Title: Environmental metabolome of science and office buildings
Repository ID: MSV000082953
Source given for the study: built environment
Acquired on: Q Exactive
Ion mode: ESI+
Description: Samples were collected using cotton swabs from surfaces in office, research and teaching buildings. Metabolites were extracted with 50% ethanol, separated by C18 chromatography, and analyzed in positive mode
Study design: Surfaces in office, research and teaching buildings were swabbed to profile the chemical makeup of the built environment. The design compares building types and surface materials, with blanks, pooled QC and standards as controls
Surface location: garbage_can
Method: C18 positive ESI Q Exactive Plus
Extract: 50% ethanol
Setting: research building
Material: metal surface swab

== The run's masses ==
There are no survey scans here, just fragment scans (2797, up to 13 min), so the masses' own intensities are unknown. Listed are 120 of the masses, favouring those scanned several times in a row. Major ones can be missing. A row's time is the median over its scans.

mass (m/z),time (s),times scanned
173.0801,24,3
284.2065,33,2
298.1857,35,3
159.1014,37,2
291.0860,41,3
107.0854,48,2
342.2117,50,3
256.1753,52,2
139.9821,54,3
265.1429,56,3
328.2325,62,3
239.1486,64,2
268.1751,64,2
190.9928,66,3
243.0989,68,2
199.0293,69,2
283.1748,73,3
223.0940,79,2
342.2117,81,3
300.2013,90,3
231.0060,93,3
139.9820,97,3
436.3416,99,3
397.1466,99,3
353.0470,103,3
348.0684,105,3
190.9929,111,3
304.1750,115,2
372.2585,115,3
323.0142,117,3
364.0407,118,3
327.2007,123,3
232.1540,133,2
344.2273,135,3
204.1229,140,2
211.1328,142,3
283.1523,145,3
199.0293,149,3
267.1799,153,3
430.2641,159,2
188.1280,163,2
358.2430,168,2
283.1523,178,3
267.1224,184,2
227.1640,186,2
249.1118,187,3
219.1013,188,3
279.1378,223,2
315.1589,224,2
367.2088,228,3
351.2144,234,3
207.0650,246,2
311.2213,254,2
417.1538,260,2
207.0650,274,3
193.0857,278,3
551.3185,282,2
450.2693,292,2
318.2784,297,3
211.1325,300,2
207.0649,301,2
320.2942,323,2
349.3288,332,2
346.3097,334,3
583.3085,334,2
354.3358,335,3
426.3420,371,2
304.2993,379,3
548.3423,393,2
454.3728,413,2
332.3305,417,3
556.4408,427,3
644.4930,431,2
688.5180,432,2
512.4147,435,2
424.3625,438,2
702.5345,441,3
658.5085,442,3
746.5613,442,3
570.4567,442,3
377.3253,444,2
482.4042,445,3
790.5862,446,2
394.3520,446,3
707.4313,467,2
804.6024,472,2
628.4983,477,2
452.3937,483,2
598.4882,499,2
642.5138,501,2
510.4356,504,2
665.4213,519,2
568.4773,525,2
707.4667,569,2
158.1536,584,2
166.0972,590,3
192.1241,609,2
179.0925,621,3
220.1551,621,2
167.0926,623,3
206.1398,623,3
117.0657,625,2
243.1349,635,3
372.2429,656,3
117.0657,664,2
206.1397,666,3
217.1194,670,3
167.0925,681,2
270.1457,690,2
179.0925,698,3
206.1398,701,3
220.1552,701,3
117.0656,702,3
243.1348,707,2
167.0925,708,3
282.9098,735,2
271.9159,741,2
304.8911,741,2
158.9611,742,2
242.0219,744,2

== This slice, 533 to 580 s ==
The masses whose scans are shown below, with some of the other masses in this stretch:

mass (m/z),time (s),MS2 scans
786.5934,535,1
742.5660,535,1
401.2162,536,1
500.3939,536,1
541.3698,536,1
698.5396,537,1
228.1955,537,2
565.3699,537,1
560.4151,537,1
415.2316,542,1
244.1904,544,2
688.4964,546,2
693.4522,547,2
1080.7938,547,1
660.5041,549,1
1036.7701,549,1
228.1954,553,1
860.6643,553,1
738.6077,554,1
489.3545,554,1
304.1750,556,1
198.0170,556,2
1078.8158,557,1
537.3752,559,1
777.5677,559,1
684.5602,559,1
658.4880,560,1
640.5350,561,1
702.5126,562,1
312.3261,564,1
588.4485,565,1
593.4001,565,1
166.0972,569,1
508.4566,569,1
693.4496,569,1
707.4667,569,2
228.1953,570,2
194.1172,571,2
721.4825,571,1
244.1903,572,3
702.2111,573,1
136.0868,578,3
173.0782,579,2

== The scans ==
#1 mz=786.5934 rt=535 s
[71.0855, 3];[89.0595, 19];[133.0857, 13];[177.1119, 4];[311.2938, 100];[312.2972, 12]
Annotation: [M+NH4]+ of C40H80O13; a weak lead is CCCCCCCCCCCCCCCCCC(=O)OCCOCCOCCOCCOCCOCCOCCOCCOCCOCCOCCO or something close to it. Estimated probability 0.68.
Annotated peaks:
89.0595 = C4H9O2+
133.0857 = C6H13O3+
177.1119 = C8H17O4+
311.2938 = C20H39O2+

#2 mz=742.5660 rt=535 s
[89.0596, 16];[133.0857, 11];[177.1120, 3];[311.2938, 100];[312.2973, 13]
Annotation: [M+NH4]+ of C38H76O12; a weak lead is CCCCCCCCCCCCCCCCCC(=O)OCCOCCOCCOCCOCCOCCOCCOCCOCCOCCO or something close to it. Estimated probability 0.69. Class: Fatty Acyls.
Annotated peaks:
89.0596 = C4H9O2+
133.0857 = C6H13O3+
311.2938 = C20H39O2+

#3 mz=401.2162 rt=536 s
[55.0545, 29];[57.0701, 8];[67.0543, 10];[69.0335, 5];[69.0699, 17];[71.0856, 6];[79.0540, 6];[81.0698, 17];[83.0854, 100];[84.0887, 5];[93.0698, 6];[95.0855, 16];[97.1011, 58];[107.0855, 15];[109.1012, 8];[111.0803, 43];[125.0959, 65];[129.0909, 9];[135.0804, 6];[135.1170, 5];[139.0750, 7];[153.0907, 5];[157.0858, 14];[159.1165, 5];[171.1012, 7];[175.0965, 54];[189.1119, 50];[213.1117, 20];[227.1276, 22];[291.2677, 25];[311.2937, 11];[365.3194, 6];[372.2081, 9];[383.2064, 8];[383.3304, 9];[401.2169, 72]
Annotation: Ion formula probably C20H33O8+. Estimated probability 0.70.
Annotated peaks:
55.0545 = C4H7+
57.0701 = C4H9+
67.0543 = C5H7+
69.0335 = C4H5O+
69.0699 = C5H9+
71.0856 = C5H11+
79.0540 = C6H7+
81.0698 = C6H9+
83.0854 = C6H11+
93.0698 = C7H9+
95.0855 = C7H11+
97.1011 = C7H13+
107.0855 = C8H11+
109.1012 = C8H13+
111.0803 = C7H11O+
125.0959 = C8H13O+
129.0909 = C7H13O2+
135.0804 = C9H11O+
135.1170 = C10H15+
139.0750 = C8H11O2+
153.0907 = C9H13O2+
157.0858 = C8H13O3+
159.1165 = C12H15+
171.1012 = C9H15O3+
175.0965 = C8H15O4+
189.1119 = C9H17O4+
213.1117 = C11H17O4+ (C9H16O4 lost)
227.1276 = C12H19O4+ (C8H14O4 lost)
383.2064 = C20H31O7+ (H2O lost)
401.2169 = C20H33O8+ (precursor)

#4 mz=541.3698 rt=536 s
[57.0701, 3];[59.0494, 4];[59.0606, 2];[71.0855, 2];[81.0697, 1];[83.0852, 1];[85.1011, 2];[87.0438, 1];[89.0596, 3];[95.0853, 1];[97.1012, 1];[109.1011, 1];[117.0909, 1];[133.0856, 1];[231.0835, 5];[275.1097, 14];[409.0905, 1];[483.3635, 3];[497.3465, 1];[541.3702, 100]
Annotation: [M+Na]+ of C28H54O8; probably CCCCCCCCCCCCCCCCCC(=O)OCCOCCOCCOCCOCC(=O)O or a near isomer. Estimated probability 0.74.
Annotated peaks:
57.0701 = C4H9+
59.0494 = C3H7O+
71.0855 = C5H11+
81.0697 = C6H9+
83.0852 = C6H11+
85.1011 = C6H13+
87.0438 = C4H7O2+
95.0853 = C7H11+
97.1012 = C7H13+
109.1011 = C8H13+
117.0909 = C6H13O2+
231.0835 = C8H16NaO6+
275.1097 = C10H20NaO7+
483.3635 = C26H52NaO6+ (C2H2O2 lost)
541.3702 = C28H54NaO8+ (precursor)

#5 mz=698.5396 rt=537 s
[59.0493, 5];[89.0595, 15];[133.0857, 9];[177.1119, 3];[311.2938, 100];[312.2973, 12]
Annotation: [M+NH4]+ of C36H72O11; probably CCCCCCCCCCCCCCCCCC(=O)OCCOCCOCCOCCOCCOCCOCCOCCOCCO or a near isomer. Estimated probability 0.74. Class: Fatty Acyls.
Annotated peaks:
59.0493 = C3H7O+
89.0595 = C4H9O2+
133.0857 = C6H13O3+
311.2938 = C20H39O2+

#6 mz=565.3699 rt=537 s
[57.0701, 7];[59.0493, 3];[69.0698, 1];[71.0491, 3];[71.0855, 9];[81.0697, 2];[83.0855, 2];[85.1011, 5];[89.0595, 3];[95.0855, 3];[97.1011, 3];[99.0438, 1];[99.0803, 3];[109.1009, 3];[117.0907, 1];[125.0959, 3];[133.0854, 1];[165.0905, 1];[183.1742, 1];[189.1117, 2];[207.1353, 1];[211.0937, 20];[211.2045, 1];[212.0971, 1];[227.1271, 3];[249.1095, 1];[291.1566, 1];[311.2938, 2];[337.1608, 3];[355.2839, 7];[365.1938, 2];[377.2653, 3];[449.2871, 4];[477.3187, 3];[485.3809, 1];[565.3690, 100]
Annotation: Ion formula probably C30H54NaO8+.
Annotated peaks:
57.0701 = C4H9+
59.0493 = C3H7O+
69.0698 = C5H9+
71.0491 = C4H7O+
71.0855 = C5H11+
81.0697 = C6H9+
83.0855 = C6H11+
85.1011 = C6H13+
95.0855 = C7H11+
97.1011 = C7H13+
99.0438 = C5H7O2+
99.0803 = C6H11O+
109.1009 = C8H13+
117.0907 = C6H13O2+
125.0959 = C8H13O+
165.0905 = C10H13O2+
183.1742 = C12H23O+
189.1117 = C9H17O4+
207.1353 = C11H20NaO2+
211.0937 = C9H16NaO4+
211.2045 = C14H27O+
227.1271 = C12H19O4+
249.1095 = C12H18NaO4+
291.1566 = C15H24NaO4+
311.2938 = C20H39O2+
337.1608 = C16H26NaO6+
355.2839 = C21H39O4+
365.1938 = C18H30NaO6+
377.2653 = C21H38NaO4+ (C9H16O4 lost)
449.2871 = C24H42NaO6+ (C6H12O2 lost)
565.3690 = C30H54NaO8+ (precursor)

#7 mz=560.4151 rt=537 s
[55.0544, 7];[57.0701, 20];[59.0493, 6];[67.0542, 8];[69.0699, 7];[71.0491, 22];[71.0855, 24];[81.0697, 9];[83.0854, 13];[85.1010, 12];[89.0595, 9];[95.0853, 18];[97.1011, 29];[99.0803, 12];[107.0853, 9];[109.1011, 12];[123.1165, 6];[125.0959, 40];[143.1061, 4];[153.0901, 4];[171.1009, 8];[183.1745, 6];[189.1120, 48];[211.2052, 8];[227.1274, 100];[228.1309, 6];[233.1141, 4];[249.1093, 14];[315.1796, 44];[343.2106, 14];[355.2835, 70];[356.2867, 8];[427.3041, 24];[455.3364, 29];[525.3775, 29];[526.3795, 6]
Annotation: Ion formula probably C30H58NO8+.
Annotated peaks:
55.0544 = C4H7+
57.0701 = C4H9+
59.0493 = C3H7O+
67.0542 = C5H7+
69.0699 = C5H9+
71.0491 = C4H7O+
71.0855 = C5H11+
81.0697 = C6H9+
83.0854 = C6H11+
85.1010 = C6H13+
95.0853 = C7H11+
97.1011 = C7H13+
99.0803 = C6H11O+
107.0853 = C8H11+
109.1011 = C8H13+
123.1165 = C9H15+
125.0959 = C8H13O+
171.1009 = C9H15O3+
183.1745 = C12H23O+
189.1120 = C9H17O4+
211.2052 = C14H27O+
227.1274 = C12H19O4+
315.1796 = C16H27O6+
343.2106 = C18H31O6+
355.2835 = C21H39O4+
427.3041 = C24H43O6+ (C6H15NO2 lost)
455.3364 = C26H47O6+ (C4H11NO2 lost)
525.3775 = C30H53O7+ (H2O + NH3 lost)

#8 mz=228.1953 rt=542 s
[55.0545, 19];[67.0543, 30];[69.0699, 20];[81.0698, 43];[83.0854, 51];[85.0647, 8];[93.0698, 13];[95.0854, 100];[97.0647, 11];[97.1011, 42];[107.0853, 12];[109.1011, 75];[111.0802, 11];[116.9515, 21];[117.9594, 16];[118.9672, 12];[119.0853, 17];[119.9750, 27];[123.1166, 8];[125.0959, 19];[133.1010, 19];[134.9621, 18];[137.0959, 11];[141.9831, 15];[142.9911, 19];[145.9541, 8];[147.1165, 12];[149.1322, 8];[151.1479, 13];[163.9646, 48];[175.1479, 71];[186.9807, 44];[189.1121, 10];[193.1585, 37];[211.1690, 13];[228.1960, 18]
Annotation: Ion formula C13H26NO2+; adduct and structure open. Estimated probability 1.00. Class: Fatty Acyls.
Annotated peaks:
55.0545 = C4H7+ (C9H19NO2 lost)
67.0543 = C5H7+ (C8H19NO2 lost)
69.0699 = C5H9+ (C8H17NO2 lost)
81.0698 = C6H9+ (C7H17NO2 lost)
83.0854 = C6H11+ (C7H15NO2 lost)
85.0647 = C5H9O+ (C8H17NO lost)
93.0698 = C7H9+
95.0854 = C7H11+ (C6H15NO2 lost)
97.0647 = C6H9O+ (C7H17NO lost)
97.1011 = C7H13+ (C6H13NO2 lost)
107.0853 = C8H11+
109.1011 = C8H13+ (C5H13NO2 lost)
111.0802 = C7H11O+ (C6H15NO lost)
119.0853 = C9H11+
123.1166 = C9H15+ (C4H11NO2 lost)
125.0959 = C8H13O+ (C5H13NO lost)
133.1010 = C10H13+
147.1165 = C11H15+
149.1322 = C11H17+
151.1479 = C11H19+ (C2H7NO2 lost)
175.1479 = C13H19+ (2 H2O + NH3 lost)
193.1585 = C13H21O+ (H2O + NH3 lost)
211.1690 = C13H23O2+ (NH3 lost)
228.1960 = C13H26NO2+ (precursor)

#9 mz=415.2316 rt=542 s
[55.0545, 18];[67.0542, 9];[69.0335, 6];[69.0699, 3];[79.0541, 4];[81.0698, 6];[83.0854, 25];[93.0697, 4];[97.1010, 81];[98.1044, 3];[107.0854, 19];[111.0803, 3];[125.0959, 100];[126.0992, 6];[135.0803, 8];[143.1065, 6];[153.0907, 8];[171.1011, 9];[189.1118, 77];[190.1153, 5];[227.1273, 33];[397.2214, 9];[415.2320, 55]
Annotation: Ion formula C21H35O8+; adduct and structure open. Estimated probability 0.94.
Annotated peaks:
55.0545 = C4H7+
67.0542 = C5H7+
69.0335 = C4H5O+
79.0541 = C6H7+
81.0698 = C6H9+
83.0854 = C6H11+
97.1010 = C7H13+
107.0854 = C8H11+
125.0959 = C8H13O+
135.0803 = C9H11O+
143.1065 = C8H15O2+
153.0907 = C9H13O2+
171.1011 = C9H15O3+
189.1118 = C9H17O4+
227.1273 = C12H19O4+ (C9H16O4 lost)
397.2214 = C21H33O7+ (H2O lost)
415.2320 = C21H35O8+ (precursor)

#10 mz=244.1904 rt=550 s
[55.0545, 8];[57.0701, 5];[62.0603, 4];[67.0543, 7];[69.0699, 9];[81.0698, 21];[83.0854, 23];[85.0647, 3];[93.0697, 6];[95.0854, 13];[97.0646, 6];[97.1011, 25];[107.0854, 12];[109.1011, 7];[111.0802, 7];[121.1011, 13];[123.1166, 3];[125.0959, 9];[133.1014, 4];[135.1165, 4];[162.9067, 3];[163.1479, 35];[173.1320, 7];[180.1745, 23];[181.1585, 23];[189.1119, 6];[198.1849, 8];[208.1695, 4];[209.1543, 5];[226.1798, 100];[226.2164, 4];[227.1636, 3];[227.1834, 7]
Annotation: Likely formula C13H25NO3 ([M+H]+, ion C13H26NO3+). Estimated probability 0.96.
Annotated peaks:
55.0545 = C4H7+ (C9H19NO3 lost)
57.0701 = C4H9+ (C9H17NO3 lost)
67.0543 = C5H7+ (C8H19NO3 lost)
69.0699 = C5H9+ (C8H17NO3 lost)
81.0698 = C6H9+ (C7H17NO3 lost)
83.0854 = C6H11+ (C7H15NO3 lost)
93.0697 = C7H9+
95.0854 = C7H11+ (C6H15NO3 lost)
97.0646 = C6H9O+ (C7H17NO2 lost)
97.1011 = C7H13+ (C6H13NO3 lost)
107.0854 = C8H11+
109.1011 = C8H13+ (C5H13NO3 lost)
111.0802 = C7H11O+ (C6H15NO2 lost)
121.1011 = C9H13+
125.0959 = C8H13O+ (C5H13NO2 lost)
163.1479 = C12H19+
173.1320 = C13H17+
180.1745 = C12H22N+ (CH2O2 + H2O lost)
181.1585 = C12H21O+ (CH5NO2 lost)
198.1849 = C12H24NO+ (CH2O2 lost)
226.1798 = C13H24NO2+ (H2O lost)
Structure candidates for C13H25NO3 [M+H]+, most likely first:
13-amino-13-oxotridecanoic acid, NC(=O)CCCCCCCCCCCC(=O)O (in silico) 21%
something else 79%

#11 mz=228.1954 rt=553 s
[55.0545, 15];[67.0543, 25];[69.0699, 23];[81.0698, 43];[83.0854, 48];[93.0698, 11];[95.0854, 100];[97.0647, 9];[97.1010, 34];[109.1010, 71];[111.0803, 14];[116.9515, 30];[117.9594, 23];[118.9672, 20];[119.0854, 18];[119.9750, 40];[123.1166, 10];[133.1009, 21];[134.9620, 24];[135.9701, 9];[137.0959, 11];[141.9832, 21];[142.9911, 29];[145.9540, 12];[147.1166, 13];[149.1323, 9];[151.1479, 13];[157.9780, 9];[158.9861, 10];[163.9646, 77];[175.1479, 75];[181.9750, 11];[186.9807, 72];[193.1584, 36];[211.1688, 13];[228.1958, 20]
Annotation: Ion formula C13H26NO2+; adduct and structure open. Estimated probability 0.99.
Annotated peaks:
55.0545 = C4H7+ (C9H19NO2 lost)
67.0543 = C5H7+ (C8H19NO2 lost)
69.0699 = C5H9+ (C8H17NO2 lost)
81.0698 = C6H9+ (C7H17NO2 lost)
83.0854 = C6H11+ (C7H15NO2 lost)
93.0698 = C7H9+
95.0854 = C7H11+ (C6H15NO2 lost)
97.0647 = C6H9O+ (C7H17NO lost)
97.1010 = C7H13+ (C6H13NO2 lost)
109.1010 = C8H13+ (C5H13NO2 lost)
111.0803 = C7H11O+ (C6H15NO lost)
119.0854 = C9H11+
123.1166 = C9H15+ (C4H11NO2 lost)
133.1009 = C10H13+
147.1166 = C11H15+
149.1323 = C11H17+
151.1479 = C11H19+ (C2H7NO2 lost)
175.1479 = C13H19+ (2 H2O + NH3 lost)
193.1584 = C13H21O+ (H2O + NH3 lost)
211.1688 = C13H23O2+ (NH3 lost)
228.1958 = C13H26NO2+ (precursor)

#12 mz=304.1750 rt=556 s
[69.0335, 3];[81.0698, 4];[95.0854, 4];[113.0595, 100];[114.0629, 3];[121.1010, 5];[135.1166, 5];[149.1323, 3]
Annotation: Ion formula C14H26NO6+; adduct and structure open. Estimated probability 0.98.
Annotated peaks:
113.0595 = C6H9O2+ (C8H17NO4 lost)
121.1010 = C9H13+ (C5H13NO6 lost)
135.1166 = C10H15+ (C4H11NO6 lost)

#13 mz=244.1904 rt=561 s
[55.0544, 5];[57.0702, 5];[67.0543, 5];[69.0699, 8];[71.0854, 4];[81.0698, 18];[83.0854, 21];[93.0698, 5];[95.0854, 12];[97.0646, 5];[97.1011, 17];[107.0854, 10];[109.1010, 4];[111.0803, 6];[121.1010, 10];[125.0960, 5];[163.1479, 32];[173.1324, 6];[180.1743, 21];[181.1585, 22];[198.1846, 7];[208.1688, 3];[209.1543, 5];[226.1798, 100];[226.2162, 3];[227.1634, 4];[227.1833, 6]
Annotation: Likely formula C13H25NO3 ([M+H]+, ion C13H26NO3+). Estimated probability 0.97.
Annotated peaks:
55.0544 = C4H7+ (C9H19NO3 lost)
57.0702 = C4H9+ (C9H17NO3 lost)
67.0543 = C5H7+ (C8H19NO3 lost)
69.0699 = C5H9+ (C8H17NO3 lost)
81.0698 = C6H9+ (C7H17NO3 lost)
83.0854 = C6H11+ (C7H15NO3 lost)
93.0698 = C7H9+
95.0854 = C7H11+ (C6H15NO3 lost)
97.0646 = C6H9O+ (C7H17NO2 lost)
97.1011 = C7H13+ (C6H13NO3 lost)
107.0854 = C8H11+
111.0803 = C7H11O+ (C6H15NO2 lost)
121.1010 = C9H13+
125.0960 = C8H13O+ (C5H13NO2 lost)
163.1479 = C12H19+
173.1324 = C13H17+
180.1743 = C12H22N+ (CH2O2 + H2O lost)
181.1585 = C12H21O+ (CH5NO2 lost)
198.1846 = C12H24NO+ (CH2O2 lost)
209.1543 = C13H21O2+ (H2O + NH3 lost)
226.1798 = C13H24NO2+ (H2O lost)
Structure candidates for C13H25NO3 [M+H]+, most likely first:
13-amino-13-oxotridecanoic acid, NC(=O)CCCCCCCCCCCC(=O)O (in silico) 21%
something else 79%

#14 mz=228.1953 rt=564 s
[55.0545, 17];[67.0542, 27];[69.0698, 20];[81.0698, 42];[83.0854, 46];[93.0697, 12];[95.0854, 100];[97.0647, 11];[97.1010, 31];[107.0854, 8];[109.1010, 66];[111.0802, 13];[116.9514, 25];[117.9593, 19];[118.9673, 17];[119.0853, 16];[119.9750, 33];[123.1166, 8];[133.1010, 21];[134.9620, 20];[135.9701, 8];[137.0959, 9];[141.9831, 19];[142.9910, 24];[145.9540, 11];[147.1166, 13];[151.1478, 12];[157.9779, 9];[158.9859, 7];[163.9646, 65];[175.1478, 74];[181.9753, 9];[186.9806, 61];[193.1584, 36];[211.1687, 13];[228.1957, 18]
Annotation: Ion formula C13H26NO2+; adduct and structure open. Estimated probability 0.99.
Annotated peaks:
55.0545 = C4H7+ (C9H19NO2 lost)
67.0542 = C5H7+ (C8H19NO2 lost)
69.0698 = C5H9+ (C8H17NO2 lost)
81.0698 = C6H9+ (C7H17NO2 lost)
83.0854 = C6H11+ (C7H15NO2 lost)
93.0697 = C7H9+
95.0854 = C7H11+ (C6H15NO2 lost)
97.0647 = C6H9O+ (C7H17NO lost)
97.1010 = C7H13+ (C6H13NO2 lost)
107.0854 = C8H11+
109.1010 = C8H13+ (C5H13NO2 lost)
111.0802 = C7H11O+ (C6H15NO lost)
119.0853 = C9H11+
123.1166 = C9H15+ (C4H11NO2 lost)
133.1010 = C10H13+
147.1166 = C11H15+
151.1478 = C11H19+ (C2H7NO2 lost)
175.1478 = C13H19+ (2 H2O + NH3 lost)
193.1584 = C13H21O+ (H2O + NH3 lost)
211.1687 = C13H23O2+ (NH3 lost)
228.1957 = C13H26NO2+ (precursor)

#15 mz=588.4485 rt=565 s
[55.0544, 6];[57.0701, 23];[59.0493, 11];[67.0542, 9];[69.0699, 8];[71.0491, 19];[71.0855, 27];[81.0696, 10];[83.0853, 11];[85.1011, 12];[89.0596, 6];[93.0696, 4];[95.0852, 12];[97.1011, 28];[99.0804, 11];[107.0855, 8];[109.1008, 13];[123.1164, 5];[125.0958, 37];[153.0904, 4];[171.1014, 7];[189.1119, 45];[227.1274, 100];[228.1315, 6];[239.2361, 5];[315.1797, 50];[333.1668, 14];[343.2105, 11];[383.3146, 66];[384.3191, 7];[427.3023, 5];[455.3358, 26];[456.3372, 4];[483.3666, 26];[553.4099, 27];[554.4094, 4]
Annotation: Ion formula probably C32H62NO8+.
Annotated peaks:
55.0544 = C4H7+
57.0701 = C4H9+
59.0493 = C3H7O+
67.0542 = C5H7+
69.0699 = C5H9+
71.0491 = C4H7O+
71.0855 = C5H11+
81.0696 = C6H9+
83.0853 = C6H11+
85.1011 = C6H13+
95.0852 = C7H11+
97.1011 = C7H13+
99.0804 = C6H11O+
107.0855 = C8H11+
109.1008 = C8H13+
123.1164 = C9H15+
125.0958 = C8H13O+
171.1014 = C9H15O3+
189.1119 = C9H17O4+
227.1274 = C12H19O4+
239.2361 = C16H31O+
315.1797 = C16H27O6+
343.2105 = C18H31O6+
383.3146 = C23H43O4+
455.3358 = C26H47O6+ (C6H15NO2 lost)
483.3666 = C28H51O6+ (C4H11NO2 lost)
553.4099 = C32H57O7+ (H2O + NH3 lost)

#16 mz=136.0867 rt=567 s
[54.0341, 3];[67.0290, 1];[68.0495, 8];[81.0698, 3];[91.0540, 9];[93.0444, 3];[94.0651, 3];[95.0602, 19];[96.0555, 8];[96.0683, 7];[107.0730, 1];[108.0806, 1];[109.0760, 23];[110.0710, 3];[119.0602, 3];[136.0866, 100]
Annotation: Ion formula C7H10N3+; adduct and structure open. Estimated probability 0.98.
Annotated peaks:
54.0341 = C3H4N+ (C4H6N2 lost)
67.0290 = C3H3N2+ (C4H7N lost)
68.0495 = C4H6N+ (C3H4N2 lost)
81.0698 = C6H9+ (CHN3 lost)
93.0444 = C5H5N2+ (C2H5N lost)
94.0651 = C6H8N+ (CH2N2 lost)
95.0602 = C5H7N2+ (C2H3N lost)
96.0555 = C4H6N3+ (C3H4 lost)
109.0760 = C6H9N2+ (HCN lost)
110.0710 = C5H8N3+ (C2H2 lost)
119.0602 = C7H7N2+ (NH3 lost)
136.0866 = C7H10N3+ (precursor)

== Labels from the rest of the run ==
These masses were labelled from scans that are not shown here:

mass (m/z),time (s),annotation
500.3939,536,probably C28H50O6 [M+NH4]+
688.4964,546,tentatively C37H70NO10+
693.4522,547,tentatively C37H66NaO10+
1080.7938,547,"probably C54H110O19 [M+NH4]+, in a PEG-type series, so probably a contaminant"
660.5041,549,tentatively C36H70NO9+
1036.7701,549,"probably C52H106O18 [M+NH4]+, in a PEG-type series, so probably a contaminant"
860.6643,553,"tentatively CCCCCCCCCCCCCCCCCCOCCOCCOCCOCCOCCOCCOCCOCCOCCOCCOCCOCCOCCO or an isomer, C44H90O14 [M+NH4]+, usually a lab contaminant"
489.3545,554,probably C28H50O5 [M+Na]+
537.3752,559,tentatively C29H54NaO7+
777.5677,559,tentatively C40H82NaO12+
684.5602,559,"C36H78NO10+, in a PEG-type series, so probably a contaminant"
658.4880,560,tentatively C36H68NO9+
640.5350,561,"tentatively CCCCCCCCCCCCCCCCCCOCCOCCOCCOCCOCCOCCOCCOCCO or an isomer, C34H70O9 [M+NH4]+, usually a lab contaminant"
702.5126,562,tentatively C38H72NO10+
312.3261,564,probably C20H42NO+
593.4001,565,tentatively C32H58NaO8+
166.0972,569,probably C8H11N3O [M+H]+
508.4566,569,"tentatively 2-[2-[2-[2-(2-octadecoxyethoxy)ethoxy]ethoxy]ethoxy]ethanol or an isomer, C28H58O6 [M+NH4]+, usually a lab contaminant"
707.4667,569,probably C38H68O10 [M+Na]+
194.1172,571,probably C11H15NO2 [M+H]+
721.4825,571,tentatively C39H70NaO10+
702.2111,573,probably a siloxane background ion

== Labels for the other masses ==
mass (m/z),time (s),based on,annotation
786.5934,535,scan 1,"tentatively CCCCCCCCCCCCCCCCCC(=O)OCCOCCOCCOCCOCCOCCOCCOCCOCCOCCOCCO or an isomer, C40H80O13 [M+NH4]+, usually a lab contaminant"
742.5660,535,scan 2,"tentatively CCCCCCCCCCCCCCCCCC(=O)OCCOCCOCCOCCOCCOCCOCCOCCOCCOCCO or an isomer, C38H76O12 [M+NH4]+, usually a lab contaminant"
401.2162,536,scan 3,tentatively C20H33O8+
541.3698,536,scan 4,"likely CCCCCCCCCCCCCCCCCC(=O)OCCOCCOCCOCCOCC(=O)O or an isomer, C28H54O8 [M+Na]+, usually a lab contaminant"
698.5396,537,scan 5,"likely CCCCCCCCCCCCCCCCCC(=O)OCCOCCOCCOCCOCCOCCOCCOCCOCCO or an isomer, C36H72O11 [M+NH4]+, usually a lab contaminant"
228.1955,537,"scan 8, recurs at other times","C13H26NO2+ (perhaps background, or a peak's tail)"
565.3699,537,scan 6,tentatively C30H54NaO8+
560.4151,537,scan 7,tentatively C30H58NO8+
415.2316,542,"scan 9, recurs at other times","C21H35O8+ (perhaps background, or a peak's tail)"
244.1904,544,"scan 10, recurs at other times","probably C13H25NO3 [M+H]+ (perhaps background, or a peak's tail)"
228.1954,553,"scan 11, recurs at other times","C13H26NO2+ (perhaps background, or a peak's tail)"
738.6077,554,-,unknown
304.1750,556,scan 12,C14H26NO6+
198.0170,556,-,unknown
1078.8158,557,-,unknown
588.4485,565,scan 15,tentatively C32H62NO8+
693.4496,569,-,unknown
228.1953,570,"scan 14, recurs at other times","C13H26NO2+ (perhaps background, or a peak's tail)"
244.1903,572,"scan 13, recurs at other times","probably C13H25NO3 [M+H]+ (perhaps background, or a peak's tail)"
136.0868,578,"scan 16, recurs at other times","C7H10N3+ (perhaps background, or a peak's tail)"
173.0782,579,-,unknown